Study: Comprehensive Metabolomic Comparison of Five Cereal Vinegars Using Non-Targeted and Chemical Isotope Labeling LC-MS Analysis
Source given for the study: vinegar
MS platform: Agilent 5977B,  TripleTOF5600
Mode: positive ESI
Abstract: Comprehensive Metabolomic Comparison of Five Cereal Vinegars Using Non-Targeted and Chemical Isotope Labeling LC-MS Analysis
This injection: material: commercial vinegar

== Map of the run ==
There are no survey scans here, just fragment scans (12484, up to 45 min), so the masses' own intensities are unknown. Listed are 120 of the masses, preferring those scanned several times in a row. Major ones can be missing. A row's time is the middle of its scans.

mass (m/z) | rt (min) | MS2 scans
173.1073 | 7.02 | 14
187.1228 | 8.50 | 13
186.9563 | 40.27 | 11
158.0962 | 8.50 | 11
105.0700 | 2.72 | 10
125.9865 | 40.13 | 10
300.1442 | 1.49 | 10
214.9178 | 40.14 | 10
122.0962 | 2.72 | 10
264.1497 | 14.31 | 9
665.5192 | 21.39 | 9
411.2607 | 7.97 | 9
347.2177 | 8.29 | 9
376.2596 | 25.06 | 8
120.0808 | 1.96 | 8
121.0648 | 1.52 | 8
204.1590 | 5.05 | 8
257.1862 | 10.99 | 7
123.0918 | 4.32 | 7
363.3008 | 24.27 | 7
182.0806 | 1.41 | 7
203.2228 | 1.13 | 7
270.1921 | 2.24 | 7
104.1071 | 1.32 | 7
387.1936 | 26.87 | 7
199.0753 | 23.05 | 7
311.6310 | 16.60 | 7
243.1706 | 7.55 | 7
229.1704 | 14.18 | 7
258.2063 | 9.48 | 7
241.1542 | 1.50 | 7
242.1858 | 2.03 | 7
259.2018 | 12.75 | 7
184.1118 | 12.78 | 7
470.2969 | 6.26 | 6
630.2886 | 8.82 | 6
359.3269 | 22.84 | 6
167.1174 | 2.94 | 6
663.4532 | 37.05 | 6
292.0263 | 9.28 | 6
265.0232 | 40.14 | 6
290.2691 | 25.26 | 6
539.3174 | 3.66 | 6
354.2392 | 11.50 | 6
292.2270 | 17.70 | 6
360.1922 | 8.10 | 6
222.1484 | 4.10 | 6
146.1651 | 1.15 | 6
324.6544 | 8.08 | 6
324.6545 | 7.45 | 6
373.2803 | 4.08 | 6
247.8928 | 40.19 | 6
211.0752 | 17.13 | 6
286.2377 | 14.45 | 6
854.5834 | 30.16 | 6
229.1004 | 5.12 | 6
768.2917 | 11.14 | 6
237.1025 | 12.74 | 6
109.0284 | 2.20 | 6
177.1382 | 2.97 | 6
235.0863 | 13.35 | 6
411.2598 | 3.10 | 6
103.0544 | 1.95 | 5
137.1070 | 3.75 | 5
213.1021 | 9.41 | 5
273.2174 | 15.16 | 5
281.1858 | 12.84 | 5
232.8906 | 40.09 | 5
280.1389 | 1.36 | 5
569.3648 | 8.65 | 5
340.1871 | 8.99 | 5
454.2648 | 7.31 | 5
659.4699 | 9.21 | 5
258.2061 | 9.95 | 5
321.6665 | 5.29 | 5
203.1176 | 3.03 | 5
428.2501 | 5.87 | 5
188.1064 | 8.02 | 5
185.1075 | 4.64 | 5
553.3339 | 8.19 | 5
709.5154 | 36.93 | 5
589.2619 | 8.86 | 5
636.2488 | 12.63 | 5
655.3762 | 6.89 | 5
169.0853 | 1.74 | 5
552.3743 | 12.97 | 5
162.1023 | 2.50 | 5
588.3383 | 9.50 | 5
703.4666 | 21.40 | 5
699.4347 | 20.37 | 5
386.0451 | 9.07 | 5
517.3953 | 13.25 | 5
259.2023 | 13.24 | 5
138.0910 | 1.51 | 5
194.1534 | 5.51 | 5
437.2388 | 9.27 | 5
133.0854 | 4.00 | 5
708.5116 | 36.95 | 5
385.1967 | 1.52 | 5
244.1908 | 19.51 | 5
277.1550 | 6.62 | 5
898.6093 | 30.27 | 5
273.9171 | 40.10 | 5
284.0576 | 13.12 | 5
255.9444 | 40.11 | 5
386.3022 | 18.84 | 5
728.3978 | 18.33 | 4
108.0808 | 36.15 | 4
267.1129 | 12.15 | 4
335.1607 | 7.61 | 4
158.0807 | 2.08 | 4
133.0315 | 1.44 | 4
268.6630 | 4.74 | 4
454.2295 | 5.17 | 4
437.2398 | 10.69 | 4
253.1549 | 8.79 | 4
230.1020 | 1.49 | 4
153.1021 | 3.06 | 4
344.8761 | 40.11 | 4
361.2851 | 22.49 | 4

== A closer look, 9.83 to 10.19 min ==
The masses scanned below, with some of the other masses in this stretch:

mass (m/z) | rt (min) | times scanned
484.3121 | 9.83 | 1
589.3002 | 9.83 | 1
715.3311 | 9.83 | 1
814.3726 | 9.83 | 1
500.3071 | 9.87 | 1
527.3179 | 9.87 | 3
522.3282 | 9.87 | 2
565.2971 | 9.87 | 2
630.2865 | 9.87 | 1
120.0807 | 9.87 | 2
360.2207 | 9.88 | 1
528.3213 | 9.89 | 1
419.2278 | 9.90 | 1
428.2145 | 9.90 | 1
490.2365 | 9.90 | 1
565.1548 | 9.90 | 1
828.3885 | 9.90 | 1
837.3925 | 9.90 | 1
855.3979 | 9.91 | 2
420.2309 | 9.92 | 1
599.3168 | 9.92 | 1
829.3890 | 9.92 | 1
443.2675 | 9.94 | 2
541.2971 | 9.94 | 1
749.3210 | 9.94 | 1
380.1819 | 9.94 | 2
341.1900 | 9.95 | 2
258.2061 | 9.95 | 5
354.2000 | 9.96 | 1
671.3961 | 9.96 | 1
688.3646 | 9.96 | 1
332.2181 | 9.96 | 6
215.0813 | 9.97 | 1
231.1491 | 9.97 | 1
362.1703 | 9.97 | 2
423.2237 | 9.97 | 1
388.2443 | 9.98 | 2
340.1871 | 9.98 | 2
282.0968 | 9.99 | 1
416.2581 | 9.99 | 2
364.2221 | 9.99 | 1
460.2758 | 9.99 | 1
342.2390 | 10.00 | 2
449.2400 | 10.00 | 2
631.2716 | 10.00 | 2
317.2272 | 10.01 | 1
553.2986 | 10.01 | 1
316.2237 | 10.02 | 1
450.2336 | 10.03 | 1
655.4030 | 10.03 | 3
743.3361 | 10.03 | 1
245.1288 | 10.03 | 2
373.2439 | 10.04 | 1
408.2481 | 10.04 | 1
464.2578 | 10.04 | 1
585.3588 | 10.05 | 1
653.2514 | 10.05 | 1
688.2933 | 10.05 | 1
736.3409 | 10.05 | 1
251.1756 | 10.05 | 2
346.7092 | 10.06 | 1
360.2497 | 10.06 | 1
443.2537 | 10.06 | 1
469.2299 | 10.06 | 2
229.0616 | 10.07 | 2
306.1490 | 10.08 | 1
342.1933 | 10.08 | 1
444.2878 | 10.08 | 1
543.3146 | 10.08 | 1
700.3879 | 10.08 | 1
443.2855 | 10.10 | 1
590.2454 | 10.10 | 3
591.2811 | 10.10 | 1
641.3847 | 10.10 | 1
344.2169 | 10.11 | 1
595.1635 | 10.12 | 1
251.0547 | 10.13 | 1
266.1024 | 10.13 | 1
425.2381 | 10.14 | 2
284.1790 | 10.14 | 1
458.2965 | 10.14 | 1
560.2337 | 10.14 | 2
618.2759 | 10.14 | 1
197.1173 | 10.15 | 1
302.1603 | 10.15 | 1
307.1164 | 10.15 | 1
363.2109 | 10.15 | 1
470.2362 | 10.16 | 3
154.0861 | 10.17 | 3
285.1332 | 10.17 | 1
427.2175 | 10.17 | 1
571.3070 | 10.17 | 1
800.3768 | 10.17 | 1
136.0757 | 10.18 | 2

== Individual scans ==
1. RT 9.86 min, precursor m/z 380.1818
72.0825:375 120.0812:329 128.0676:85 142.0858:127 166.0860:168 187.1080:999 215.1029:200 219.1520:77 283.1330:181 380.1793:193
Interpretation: [M+H]+ of C18H25N3O6; a weak lead is Asp-Val-Phe, CC(C)C(NC(=O)C(N)CC(=O)O)C(=O)NC(Cc1ccccc1)C(=O)O or something close to it. Class: Polypeptides.
Annotated peaks:
  380.1793: precursor
  283.1330: C16H17N3O2+•
  215.1029: C9H15N2O4+
  187.1080: C8H15N2O3+
  166.0860: C9H12NO2+
  142.0858: C7H12NO2+
  120.0812: C8H10N+

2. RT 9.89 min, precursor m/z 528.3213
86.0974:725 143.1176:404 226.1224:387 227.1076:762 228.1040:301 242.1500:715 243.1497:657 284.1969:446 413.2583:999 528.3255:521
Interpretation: Likely formula C24H42N6O7 ([M+H]+, ion C24H43N6O7+). Class: Carboxylic acids and derivatives. The selected precursor is its M+1 isotope peak.

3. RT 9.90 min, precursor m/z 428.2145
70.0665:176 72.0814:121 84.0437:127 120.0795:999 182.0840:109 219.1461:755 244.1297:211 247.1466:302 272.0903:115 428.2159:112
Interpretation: Ion formula probably C23H30N3O5+. A better scan would help confirm this.
Annotated peaks:
  428.2159: precursor
  272.0903: C15H14NO4+
  247.1466: C19H19+
  244.1297: C10H18N3O4+
  182.0840: C12H10N2+•
  84.0437: C4H6NO+
  72.0814: C4H10N+
Candidates for C23H29N3O5 [M+H]+, with the chance of each:
  Phe-Val-Tyr, CC(C)C(NC(=O)C(N)Cc1ccccc1)C(=O)NC(Cc1ccc(O)cc1)C(=O)O: 21%
  Val-Phe-Tyr, CC(C)C(N)C(=O)NC(Cc1ccccc1)C(=O)NC(Cc1ccc(O)cc1)C(=O)O: 10%
  Phe-Tyr-Val, CC(C)C(NC(=O)C(Cc1ccc(O)cc1)NC(=O)C(N)Cc1ccccc1)C(=O)O: 3%
  none of these: 66%

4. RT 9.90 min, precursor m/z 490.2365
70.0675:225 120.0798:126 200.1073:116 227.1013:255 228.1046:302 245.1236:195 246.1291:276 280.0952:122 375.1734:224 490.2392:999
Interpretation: Likely formula C24H32N4O7 ([M+H]+, ion C24H33N4O7+). The selected precursor is its M+1 isotope peak.

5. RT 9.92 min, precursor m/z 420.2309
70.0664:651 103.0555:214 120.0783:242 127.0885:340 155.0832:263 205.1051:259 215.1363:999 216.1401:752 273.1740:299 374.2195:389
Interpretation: Small ions: 103.0555 C8H7+, 70.0664 C4H8N+.

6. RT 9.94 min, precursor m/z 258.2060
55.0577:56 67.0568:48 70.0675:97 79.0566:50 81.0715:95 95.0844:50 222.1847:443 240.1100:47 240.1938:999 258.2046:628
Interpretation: Composition C14H28NO3+; not identified further. A better scan would help confirm this.

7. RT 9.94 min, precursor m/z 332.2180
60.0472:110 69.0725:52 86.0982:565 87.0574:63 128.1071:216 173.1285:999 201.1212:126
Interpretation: Likely formula C15H29N3O5 ([M+H]+, ion C15H30N3O5+). A better scan would help confirm this.
Annotated peaks:
  173.1285: C8H17N2O2+
  128.1071: C7H14NO+
Candidates for C15H29N3O5 [M+H]+, with the chance of each:
  Ile-Ser-Ile, CCC(C)C(N)C(=O)NC(CO)C(=O)NC(C(=O)O)C(C)CC: 10%
  Leu-Ser-Leu, CC(C)CC(N)C(=O)NC(CO)C(=O)NC(CC(C)C)C(=O)O: 5%
  Ile-Ser-Leu, CCC(C)C(N)C(=O)NC(CO)C(=O)NC(CC(C)C)C(=O)O: 4%
  Leu-Ser-Ile, CCC(C)C(NC(=O)C(CO)NC(=O)C(N)CC(C)C)C(=O)O: 4%
  none of these: 77%

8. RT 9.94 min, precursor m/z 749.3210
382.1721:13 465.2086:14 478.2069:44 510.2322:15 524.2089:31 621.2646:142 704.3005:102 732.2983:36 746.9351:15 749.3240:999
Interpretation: Candidate ion formulas, none certain: C39H49N4O9S+, score 0.14. Mass differences fit NH3 to 732.2983, CH3NO to 704.3005.

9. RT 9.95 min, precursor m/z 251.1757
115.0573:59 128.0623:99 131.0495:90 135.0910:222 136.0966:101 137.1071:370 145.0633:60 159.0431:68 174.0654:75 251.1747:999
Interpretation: Candidate ion formulas, none certain: C14H23N2O2+, score 0.21. Small ions: 137.1071 C8H13N2+.

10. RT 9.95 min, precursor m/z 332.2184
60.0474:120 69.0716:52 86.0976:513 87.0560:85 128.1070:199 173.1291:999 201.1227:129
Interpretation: Likely formula C15H29N3O5 ([M+H]+, ion C15H30N3O5+). Class: Carboxylic acids and derivatives.
Annotated peaks:
  201.1227: C9H17N2O3+
  173.1291: C8H17N2O2+
  128.1070: C7H14NO+
  87.0560: C3H7N2O+
  86.0976: C5H12N+
Candidates for C15H29N3O5 [M+H]+, with the chance of each:
  Ser-Ile-Ile, CCC(C)C(NC(=O)C(NC(=O)C(N)CO)C(C)CC)C(=O)O: 16%
  Ser-Ile-Leu, CCC(C)C(NC(=O)C(N)CO)C(=O)NC(CC(C)C)C(=O)O: 10%
  Ser-Leu-Leu, CC(C)CC(NC(=O)C(CC(C)C)NC(=O)C(N)CO)C(=O)O: 4%
  Ser-Leu-Ile, CCC(C)C(NC(=O)C(CC(C)C)NC(=O)C(N)CO)C(=O)O: 4%
  none of these: 66%

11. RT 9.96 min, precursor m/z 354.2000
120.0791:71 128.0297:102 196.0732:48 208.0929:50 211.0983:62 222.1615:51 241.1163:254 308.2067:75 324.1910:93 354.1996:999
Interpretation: [M+Na]+ of C15H29N3O5; a weak lead is Ser-Ile-Leu, CCC(C)C(NC(=O)C(N)CO)C(=O)NC(CC(C)C)C(=O)O or something close to it. Class: Carboxylic acids and derivatives. This ion alone may not settle the call.
Annotated peaks:
  354.1996: precursor
  324.1910: C14H27N3NaO4+ (loss of CH2O)
  241.1163: C9H18N2NaO4+
  120.0791: C6H11NNa+

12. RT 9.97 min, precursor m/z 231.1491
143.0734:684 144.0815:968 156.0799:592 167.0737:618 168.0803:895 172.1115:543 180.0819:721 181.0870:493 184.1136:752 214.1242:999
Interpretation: Ion formula probably C14H19N2O+. A better scan would help confirm this.
Annotated peaks:
  214.1242: C14H16NO+ (loss of NH3)
  172.1115: C12H14N+ (loss of C2H5NO)
  168.0803: C12H10N+
  167.0737: C12H9N+•
  156.0799: C11H10N+ (loss of C3H9NO)
  144.0815: C10H10N+ (loss of C4H9NO)
  143.0734: C10H9N+•

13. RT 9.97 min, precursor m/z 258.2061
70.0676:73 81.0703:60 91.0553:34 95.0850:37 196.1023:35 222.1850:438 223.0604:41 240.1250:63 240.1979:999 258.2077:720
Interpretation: Composition C14H28NO3+; not identified further. A better scan would help confirm this.

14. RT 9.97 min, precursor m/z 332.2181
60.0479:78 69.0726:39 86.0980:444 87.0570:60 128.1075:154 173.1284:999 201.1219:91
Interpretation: Likely formula C15H29N3O5 ([M+H]+, ion C15H30N3O5+). Class: Carboxylic acids and derivatives.
Annotated peaks:
  201.1219: C9H17N2O3+
  173.1284: C8H17N2O2+
  128.1075: C7H14NO+
Candidates for C15H29N3O5 [M+H]+, with the chance of each:
  Ser-Ile-Ile, CCC(C)C(NC(=O)C(NC(=O)C(N)CO)C(C)CC)C(=O)O: 16%
  Ser-Ile-Leu, CCC(C)C(NC(=O)C(N)CO)C(=O)NC(CC(C)C)C(=O)O: 10%
  Ser-Leu-Leu, CC(C)CC(NC(=O)C(CC(C)C)NC(=O)C(N)CO)C(=O)O: 4%
  Ser-Leu-Ile, CCC(C)C(NC(=O)C(CC(C)C)NC(=O)C(N)CO)C(=O)O: 4%
  none of these: 66%

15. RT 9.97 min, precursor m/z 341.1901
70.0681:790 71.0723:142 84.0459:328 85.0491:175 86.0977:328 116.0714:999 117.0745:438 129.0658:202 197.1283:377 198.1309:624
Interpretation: Ion formula probably C16H26N3O5+. The selected precursor is its M+1 isotope peak.

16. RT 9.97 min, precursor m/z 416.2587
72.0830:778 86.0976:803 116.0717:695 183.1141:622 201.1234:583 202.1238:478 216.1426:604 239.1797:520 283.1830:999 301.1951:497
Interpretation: Likely formula C19H34N4O6 ([M+H]+, ion C19H35N4O6+). The selected precursor is its M+1 isotope peak.

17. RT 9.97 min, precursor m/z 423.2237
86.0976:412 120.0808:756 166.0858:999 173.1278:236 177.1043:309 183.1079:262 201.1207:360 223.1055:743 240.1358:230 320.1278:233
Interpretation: Ion formula probably C20H31N4O6+.
Annotated peaks:
  183.1079: C4H15N4O4+
  173.1278: C8H17N2O2+
  166.0858: C9H12NO2+
  120.0808: C8H10N+
  86.0976: C5H12N+

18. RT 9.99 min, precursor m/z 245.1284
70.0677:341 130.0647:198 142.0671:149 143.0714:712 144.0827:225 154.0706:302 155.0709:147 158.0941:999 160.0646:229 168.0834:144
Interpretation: Likely formula C14H16N2O2 ([M+H]+, ion C14H17N2O2+). Some main peaks are unassigned, so the spectrum may be mixed.

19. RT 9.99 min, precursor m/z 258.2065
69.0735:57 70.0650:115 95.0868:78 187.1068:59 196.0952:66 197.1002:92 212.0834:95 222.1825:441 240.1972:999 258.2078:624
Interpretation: Likely formula C14H27NO3 ([M+H]+, ion C14H28NO3+). A better scan would help confirm this.
Annotated peaks:
  258.2078: precursor
  240.1972: C14H26NO2+ (loss of H2O)
  95.0868: C7H11+
  70.0650: C4H8N+

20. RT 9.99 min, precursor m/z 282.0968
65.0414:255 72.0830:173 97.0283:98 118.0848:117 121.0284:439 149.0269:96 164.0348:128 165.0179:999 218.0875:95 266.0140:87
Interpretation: Likely formula C13H15NO6 ([M+H]+, ion C13H16NO6+).
Annotated peaks:
  165.0179: C8H5O4+
  164.0348: C8H6NO3+
  121.0284: C7H5O2+
  97.0283: C5H5O2+

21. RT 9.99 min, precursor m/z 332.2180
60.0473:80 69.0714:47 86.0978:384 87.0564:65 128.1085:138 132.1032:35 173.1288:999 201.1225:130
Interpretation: Likely formula C15H29N3O5 ([M+H]+, ion C15H30N3O5+). A better scan would help confirm this.
Annotated peaks:
  201.1225: C9H17N2O3+
  173.1288: C8H17N2O2+
  87.0564: C3H7N2O+
Candidates for C15H29N3O5 [M+H]+, with the chance of each:
  Ile-Ser-Ile, CCC(C)C(N)C(=O)NC(CO)C(=O)NC(C(=O)O)C(C)CC: 10%
  Leu-Ser-Leu, CC(C)CC(N)C(=O)NC(CO)C(=O)NC(CC(C)C)C(=O)O: 5%
  Ile-Ser-Leu, CCC(C)C(N)C(=O)NC(CO)C(=O)NC(CC(C)C)C(=O)O: 4%
  Leu-Ser-Ile, CCC(C)C(NC(=O)C(CO)NC(=O)C(N)CC(C)C)C(=O)O: 4%
  none of these: 77%

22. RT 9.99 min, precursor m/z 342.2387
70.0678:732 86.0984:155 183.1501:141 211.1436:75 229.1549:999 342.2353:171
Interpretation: Composition C17H32N3O4+; not identified further. This ion alone may not settle the call.
Annotated peaks:
  342.2353: precursor
  229.1549: C11H21N2O3+
  211.1436: C11H19N2O2+
  183.1501: C10H19N2O+

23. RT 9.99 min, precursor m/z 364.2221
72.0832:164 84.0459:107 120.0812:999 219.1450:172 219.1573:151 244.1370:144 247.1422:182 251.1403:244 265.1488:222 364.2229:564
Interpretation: Likely formula C19H29N3O4 ([M+H]+, ion C19H30N3O4+).
Annotated peaks:
  364.2229: precursor
  251.1403: C13H19N2O3+
  120.0812: C8H10N+
Candidates for C19H29N3O4 [M+H]+, with the chance of each:
  Phe-Val-Val, CC(C)C(NC(=O)C(NC(=O)C(N)Cc1ccccc1)C(C)C)C(=O)O: 20%
  Val-Phe-Val, CC(C)C(N)C(=O)NC(Cc1ccccc1)C(=O)NC(C(=O)O)C(C)C: 15%
  none of these: 65%

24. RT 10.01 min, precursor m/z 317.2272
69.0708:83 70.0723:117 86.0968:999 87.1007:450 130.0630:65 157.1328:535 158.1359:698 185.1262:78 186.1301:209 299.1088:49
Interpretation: Small ions: 86.0968 C5H12N+, 69.0708 C5H9+.

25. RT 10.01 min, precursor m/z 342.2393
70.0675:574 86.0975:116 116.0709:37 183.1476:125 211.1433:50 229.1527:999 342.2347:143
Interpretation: Composition C17H32N3O4+; not identified further. This ion alone may not settle the call.

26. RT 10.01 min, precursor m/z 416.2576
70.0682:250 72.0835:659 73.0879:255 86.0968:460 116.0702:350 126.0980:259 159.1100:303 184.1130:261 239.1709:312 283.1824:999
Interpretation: Small ions: 116.0702 C5H10NO2+, 86.0968 C5H12N+.

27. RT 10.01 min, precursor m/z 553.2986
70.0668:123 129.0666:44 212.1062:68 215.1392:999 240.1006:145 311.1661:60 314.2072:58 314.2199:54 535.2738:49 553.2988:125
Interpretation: Likely formula C25H40N6O8 ([M+H]+, ion C25H41N6O8+).
Annotated peaks:
  553.2988: precursor
  314.2199: C14H28N5O3+
  314.2072: C15H28N3O4+
  215.1392: C10H19N2O3+
  212.1062: C14H14NO+
  129.0666: C5H9N2O2+
Candidates for C25H40N6O8 [M+H]+, with the chance of each:
  CC(C)C(NC(=O)C1CCCN1C(=O)C(NC(=O)C(CCC(N)=O)NC(=O)C1CCC(=O)N1)C(C)C)C(=O)O (in silico): 16%
  none of these: 84%

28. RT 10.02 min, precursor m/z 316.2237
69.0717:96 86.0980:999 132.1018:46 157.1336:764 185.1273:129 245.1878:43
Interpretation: Likely formula C15H29N3O4 ([M+H]+, ion C15H30N3O4+). Some main peaks are unassigned, so the spectrum may be mixed.

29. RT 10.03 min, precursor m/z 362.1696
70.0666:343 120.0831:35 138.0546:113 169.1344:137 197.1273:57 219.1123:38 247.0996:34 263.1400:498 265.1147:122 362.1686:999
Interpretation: [M+Na]+ of C16H25N3O5; a weak lead is CCC(C)C(NC(=O)C1CCC(=O)N1)C(=O)N1CCCC1C(=O)O or something close to it. This ion alone may not settle the call.
Annotated peaks:
  362.1686: precursor
  265.1147: C11H18N2NaO4+ (loss of C5H7NO)
  263.1400: C14H19N2O3+ (loss of C2H6NNaO2)
  219.1123: C12H15N2O2+
  169.1344: C9H17N2O+
  138.0546: C7H8NO2+

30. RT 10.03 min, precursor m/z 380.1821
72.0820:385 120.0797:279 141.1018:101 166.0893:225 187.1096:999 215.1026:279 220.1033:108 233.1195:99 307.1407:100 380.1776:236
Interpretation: Likely formula C18H25N3O6 ([M+H]+, ion C18H26N3O6+).
Annotated peaks:
  380.1776: precursor
  215.1026: C9H15N2O4+
  187.1096: C11H13N3+•
  141.1018: C7H13N2O+
  120.0797: C8H10N+
  72.0820: C4H10N+
Candidates for C18H25N3O6 [M+H]+, with the chance of each:
  Asp-Val-Phe, CC(C)C(NC(=O)C(N)CC(=O)O)C(=O)NC(Cc1ccccc1)C(=O)O: 38%
  Val-Asp-Phe, CC(C)C(N)C(=O)NC(CC(=O)O)C(=O)NC(Cc1ccccc1)C(=O)O: 15%
  none of these: 47%

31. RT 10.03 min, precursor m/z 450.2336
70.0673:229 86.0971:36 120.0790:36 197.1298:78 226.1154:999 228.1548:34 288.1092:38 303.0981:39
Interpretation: Ion formula probably C21H32N5O6+.
Annotated peaks:
  226.1154: C5H16N5O5+
  197.1298: C10H17N2O2+

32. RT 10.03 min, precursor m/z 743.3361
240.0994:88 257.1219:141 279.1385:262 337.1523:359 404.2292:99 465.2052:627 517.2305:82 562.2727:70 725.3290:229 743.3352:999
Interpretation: Candidate ion formulas, none certain: C38H51N2O13+, score 0.10. Mass differences fit H2O to 725.3290.

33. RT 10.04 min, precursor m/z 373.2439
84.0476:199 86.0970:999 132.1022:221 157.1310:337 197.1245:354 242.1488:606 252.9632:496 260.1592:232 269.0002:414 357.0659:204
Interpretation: Ion formula probably C17H33N4O5+.
Annotated peaks:
  260.1592: C11H22N3O4+
  242.1488: C11H20N3O3+
  197.1245: C5H17N4O4+
  132.1022: C6H14NO2+
  86.0970: C5H12N+
Candidates for C17H32N4O5 [M+H]+, with the chance of each:
  Ile-Gln-Ile, CCC(C)C(N)C(=O)NC(CCC(N)=O)C(=O)NC(C(=O)O)C(C)CC: 6%
  Gln-Ile-Ile, CCC(C)C(NC(=O)C(NC(=O)C(N)CCC(N)=O)C(C)CC)C(=O)O: 5%
  Leu-Gln-Ile, CCC(C)C(NC(=O)C(CCC(N)=O)NC(=O)C(N)CC(C)C)C(=O)O: 5%
  Leu-Gln-Leu, CC(C)CC(N)C(=O)NC(CCC(N)=O)C(=O)NC(CC(C)C)C(=O)O: 4%
  none of these: 80%

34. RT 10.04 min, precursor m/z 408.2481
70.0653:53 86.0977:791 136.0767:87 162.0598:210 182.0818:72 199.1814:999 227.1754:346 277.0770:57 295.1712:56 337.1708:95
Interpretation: [M+H]+ of C21H33N3O5; a weak lead is Ile-Ile-Tyr, CCC(C)C(N)C(=O)NC(C(=O)NC(Cc1ccc(O)cc1)C(=O)O)C(C)CC or something close to it. Class: Polypeptides.
Annotated peaks:
  295.1712: C20H23O2+
  227.1754: C12H23N2O2+
  199.1814: C11H23N2O+
  182.0818: C9H12NO3+
  136.0767: C8H10NO+
  70.0653: C4H8N+
Candidates for C21H33N3O5 [M+H]+, with the chance of each:
  Ile-Ile-Tyr, CCC(C)C(N)C(=O)NC(C(=O)NC(Cc1ccc(O)cc1)C(=O)O)C(C)CC: 7%
  Ile-Leu-Tyr, CCC(C)C(N)C(=O)NC(CC(C)C)C(=O)NC(Cc1ccc(O)cc1)C(=O)O: 7%
  Leu-Leu-Tyr, CC(C)CC(N)C(=O)NC(CC(C)C)C(=O)NC(Cc1ccc(O)cc1)C(=O)O: 6%
  Leu-Ile-Tyr, CCC(C)C(NC(=O)C(N)CC(C)C)C(=O)NC(Cc1ccc(O)cc1)C(=O)O: 6%
  none of these: 74%

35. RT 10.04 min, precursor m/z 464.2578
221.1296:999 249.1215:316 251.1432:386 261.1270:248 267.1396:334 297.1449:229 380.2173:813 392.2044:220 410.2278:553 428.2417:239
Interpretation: Mass differences fit 3 H2O to 410.2278.

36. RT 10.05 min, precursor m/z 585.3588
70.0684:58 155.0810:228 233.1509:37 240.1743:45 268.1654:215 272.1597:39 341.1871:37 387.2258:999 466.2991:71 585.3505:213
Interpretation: Ion formula probably C27H49N6O8+. This ion alone may not settle the call.
Annotated peaks:
  387.2258: C17H31N4O6+
  268.1654: C13H22N3O3+
  240.1743: C17H22N+
  155.0810: C7H11N2O2+

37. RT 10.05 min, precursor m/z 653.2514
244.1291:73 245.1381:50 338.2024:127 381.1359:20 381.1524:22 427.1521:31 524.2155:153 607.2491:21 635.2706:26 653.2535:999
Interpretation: Likely formula C29H38N6O10 ([M+Na]+, ion C29H38N6NaO10+). Class: Polypeptides. This ion alone may not settle the call.
Annotated peaks:
  653.2535: precursor
  607.2491: C28H36N6NaO8+ (loss of CH2O2)
  338.2024: C12H28N5O6+

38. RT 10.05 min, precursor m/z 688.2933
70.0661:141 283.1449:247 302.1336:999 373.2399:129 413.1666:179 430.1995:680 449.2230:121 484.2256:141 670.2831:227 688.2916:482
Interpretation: Candidate ion formulas, none certain: C33H47NNaO13+, score 0.11. Mass differences fit H2O to 670.2831. Small ions: 70.0661 C4H8N+.

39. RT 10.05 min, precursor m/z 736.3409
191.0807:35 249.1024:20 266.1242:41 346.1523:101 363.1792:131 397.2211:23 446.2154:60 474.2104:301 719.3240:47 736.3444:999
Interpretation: Likely formula C35H45N9O9 ([M+H]+, ion C35H46N9O9+). Class: Polypeptides.
Annotated peaks:
  736.3444: precursor
  249.1024: C16H13N2O+
  191.0807: C10H11N2O2+

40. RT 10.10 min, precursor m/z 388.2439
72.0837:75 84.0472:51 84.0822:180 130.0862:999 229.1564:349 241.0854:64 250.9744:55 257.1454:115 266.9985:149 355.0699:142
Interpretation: Candidate ion formulas, none certain: C18H34N3O6+, score 0.28.

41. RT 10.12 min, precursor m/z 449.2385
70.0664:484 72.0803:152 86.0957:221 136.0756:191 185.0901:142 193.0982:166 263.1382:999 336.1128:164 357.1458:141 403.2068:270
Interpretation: Ion formula probably C22H33N4O6+.
Annotated peaks:
  357.1458: C19H21N2O5+
  263.1382: C14H19N2O3+
  193.0982: C10H13N2O2+
  136.0756: C8H10NO+
  86.0957: C5H12N+
  72.0803: C4H10N+
Candidates for C22H32N4O6 [M+H]+, with the chance of each:
  CC(C)CC(NC(=O)C1CCCN1C(=O)C(N)Cc1ccc(O)cc1)C(=O)NCC(=O)O: 7%
  CCC(C)C(NC(=O)CNC(=O)C1CCCN1C(=O)C(N)Cc1ccc(O)cc1)C(=O)O: 7%
  CC(C)C(N)C(=O)NC(CO)C(=O)N1CCCC1C(=O)NC(Cc1ccccc1)C(=O)O (in silico): 4%
  none of these: 82%

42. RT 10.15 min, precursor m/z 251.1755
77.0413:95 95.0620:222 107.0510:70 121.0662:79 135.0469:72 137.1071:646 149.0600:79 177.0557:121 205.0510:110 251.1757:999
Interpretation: Small ions: 137.1071 C8H13N2+.

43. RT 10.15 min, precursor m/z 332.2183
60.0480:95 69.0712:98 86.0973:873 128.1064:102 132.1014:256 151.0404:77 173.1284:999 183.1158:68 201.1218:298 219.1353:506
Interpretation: Likely formula C15H29N3O5 ([M+H]+, ion C15H30N3O5+).
Annotated peaks:
  219.1353: C9H19N2O4+
  183.1158: C14H15+
  173.1284: C8H17N2O2+
  132.1014: C6H14NO2+
  128.1064: C7H14NO+
  86.0973: C5H12N+
Candidates for C15H29N3O5 [M+H]+, with the chance of each:
  Ile-Ser-Ile, CCC(C)C(N)C(=O)NC(CO)C(=O)NC(C(=O)O)C(C)CC: 11%
  Leu-Ser-Leu, CC(C)CC(N)C(=O)NC(CO)C(=O)NC(CC(C)C)C(=O)O: 6%
  Ile-Ser-Leu, CCC(C)C(N)C(=O)NC(CO)C(=O)NC(CC(C)C)C(=O)O: 4%
  Leu-Ser-Ile, CCC(C)C(NC(=O)C(CO)NC(=O)C(N)CC(C)C)C(=O)O: 4%
  none of these: 75%

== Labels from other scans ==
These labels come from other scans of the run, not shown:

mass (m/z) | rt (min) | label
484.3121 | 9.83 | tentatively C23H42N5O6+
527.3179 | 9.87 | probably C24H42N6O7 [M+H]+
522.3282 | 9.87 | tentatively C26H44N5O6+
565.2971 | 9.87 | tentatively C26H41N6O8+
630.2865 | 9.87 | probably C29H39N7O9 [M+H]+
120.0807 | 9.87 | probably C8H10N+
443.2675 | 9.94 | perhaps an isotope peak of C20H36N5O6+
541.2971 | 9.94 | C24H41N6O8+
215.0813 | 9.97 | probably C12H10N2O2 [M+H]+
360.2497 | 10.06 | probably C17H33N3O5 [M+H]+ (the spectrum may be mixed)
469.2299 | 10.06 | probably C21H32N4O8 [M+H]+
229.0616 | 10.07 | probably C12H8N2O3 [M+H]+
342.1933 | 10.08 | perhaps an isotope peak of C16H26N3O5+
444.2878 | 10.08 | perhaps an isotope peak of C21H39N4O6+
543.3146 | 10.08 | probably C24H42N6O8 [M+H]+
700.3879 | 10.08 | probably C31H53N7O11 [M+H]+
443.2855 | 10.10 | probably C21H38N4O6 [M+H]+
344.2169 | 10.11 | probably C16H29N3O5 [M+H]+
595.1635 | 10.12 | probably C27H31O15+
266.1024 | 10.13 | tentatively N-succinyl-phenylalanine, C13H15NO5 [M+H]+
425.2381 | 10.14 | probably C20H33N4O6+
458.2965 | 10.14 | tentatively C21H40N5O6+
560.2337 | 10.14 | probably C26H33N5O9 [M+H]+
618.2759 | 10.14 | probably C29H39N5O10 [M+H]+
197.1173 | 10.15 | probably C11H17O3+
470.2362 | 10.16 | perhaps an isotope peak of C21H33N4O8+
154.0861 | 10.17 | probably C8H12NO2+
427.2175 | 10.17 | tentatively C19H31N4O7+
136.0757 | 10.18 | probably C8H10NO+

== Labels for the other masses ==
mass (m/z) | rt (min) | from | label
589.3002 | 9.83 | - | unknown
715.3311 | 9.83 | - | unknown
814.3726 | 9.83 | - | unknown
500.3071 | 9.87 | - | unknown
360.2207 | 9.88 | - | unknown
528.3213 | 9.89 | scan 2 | perhaps an isotope peak of C24H43N6O7+
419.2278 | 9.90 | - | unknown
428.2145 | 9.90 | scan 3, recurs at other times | tentatively C23H30N3O5+ (perhaps background, or a peak's tail)
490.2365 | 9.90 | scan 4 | perhaps an isotope peak of C24H33N4O7+
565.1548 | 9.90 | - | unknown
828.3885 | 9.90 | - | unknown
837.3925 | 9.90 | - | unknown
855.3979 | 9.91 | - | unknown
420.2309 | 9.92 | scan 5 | unknown
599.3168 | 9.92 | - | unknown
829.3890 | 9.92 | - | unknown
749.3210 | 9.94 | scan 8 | unknown
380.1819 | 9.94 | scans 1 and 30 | tentatively Asp-Val-Phe or an isomer, C18H25N3O6 [M+H]+
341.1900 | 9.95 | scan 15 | perhaps an isotope peak of C16H26N3O5+
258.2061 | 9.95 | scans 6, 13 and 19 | probably C14H27NO3 [M+H]+
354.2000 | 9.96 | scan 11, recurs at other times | tentatively Ser-Ile-Leu or an isomer, C15H29N3O5 [M+Na]+ (perhaps background, or a peak's tail)
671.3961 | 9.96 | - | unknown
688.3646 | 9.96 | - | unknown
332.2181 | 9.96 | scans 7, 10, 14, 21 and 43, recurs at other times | probably C15H29N3O5 [M+H]+ (perhaps background, or a peak's tail)
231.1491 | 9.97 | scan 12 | tentatively C14H19N2O+
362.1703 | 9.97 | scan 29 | tentatively CCC(C)C(NC(=O)C1CCC(=O)N1)C(=O)N1CCCC1C(=O)O or an isomer, C16H25N3O5 [M+Na]+
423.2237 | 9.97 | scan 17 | tentatively C20H31N4O6+
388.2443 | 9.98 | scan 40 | unknown
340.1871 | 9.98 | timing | probably [M+H]+ of the molecule that gives 362.1703 (tentatively CCC(C)C(NC(=O)C1CCC(=O)N1)C(=O)N1CCCC1C(=O)O or an isomer)
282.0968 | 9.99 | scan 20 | probably C13H15NO6 [M+H]+
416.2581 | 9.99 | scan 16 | perhaps an isotope peak of C19H35N4O6+
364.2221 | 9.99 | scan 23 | probably C19H29N3O4 [M+H]+
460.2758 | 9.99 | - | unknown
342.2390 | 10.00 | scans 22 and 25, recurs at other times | probably C17H32N3O4+ (perhaps background, or a peak's tail)
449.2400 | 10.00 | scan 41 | tentatively C22H33N4O6+
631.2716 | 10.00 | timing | probably [M+H]+ of the molecule that gives 653.2514 (C29H38N6O10)
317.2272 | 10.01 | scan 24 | unknown
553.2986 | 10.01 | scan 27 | probably C25H40N6O8 [M+H]+
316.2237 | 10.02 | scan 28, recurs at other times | probably C15H29N3O4 [M+H]+ (the spectrum may be mixed) (perhaps background, or a peak's tail)
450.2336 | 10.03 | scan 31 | tentatively C21H32N5O6+
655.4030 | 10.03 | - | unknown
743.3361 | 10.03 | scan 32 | unknown
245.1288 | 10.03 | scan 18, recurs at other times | probably C14H16N2O2 [M+H]+ (the spectrum may be mixed) (perhaps background, or a peak's tail)
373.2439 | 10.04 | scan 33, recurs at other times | tentatively C17H33N4O5+ (perhaps background, or a peak's tail)
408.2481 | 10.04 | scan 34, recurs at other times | tentatively Ile-Ile-Tyr or an isomer, C21H33N3O5 [M+H]+ (perhaps background, or a peak's tail)
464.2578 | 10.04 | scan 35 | unknown
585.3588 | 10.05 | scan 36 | tentatively C27H49N6O8+
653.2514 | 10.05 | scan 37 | probably C29H38N6O10 [M+Na]+
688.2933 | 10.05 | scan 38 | unknown
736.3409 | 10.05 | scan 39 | probably C35H45N9O9 [M+H]+
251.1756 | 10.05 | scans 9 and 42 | unknown
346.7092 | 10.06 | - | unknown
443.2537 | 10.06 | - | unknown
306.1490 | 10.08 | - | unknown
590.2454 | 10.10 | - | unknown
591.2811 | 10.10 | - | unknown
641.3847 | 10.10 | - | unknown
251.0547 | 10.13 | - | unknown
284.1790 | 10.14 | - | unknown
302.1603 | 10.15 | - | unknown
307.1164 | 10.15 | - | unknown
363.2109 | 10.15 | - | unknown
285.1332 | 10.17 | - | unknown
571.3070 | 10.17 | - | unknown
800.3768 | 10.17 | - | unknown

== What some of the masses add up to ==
- At 9.97 min, 2 masses probably come from one molecule, tentatively CCC(C)C(NC(=O)C1CCC(=O)N1)C(=O)N1CCCC1C(=O)O or an isomer (C16H25N3O5): 362.1703 [M+Na]+ and 340.1871 [M+H]+.
- At 10.05 min, 2 masses probably come from one molecule, C29H38N6O10: 653.2514 [M+Na]+ and 631.2716 [M+H]+.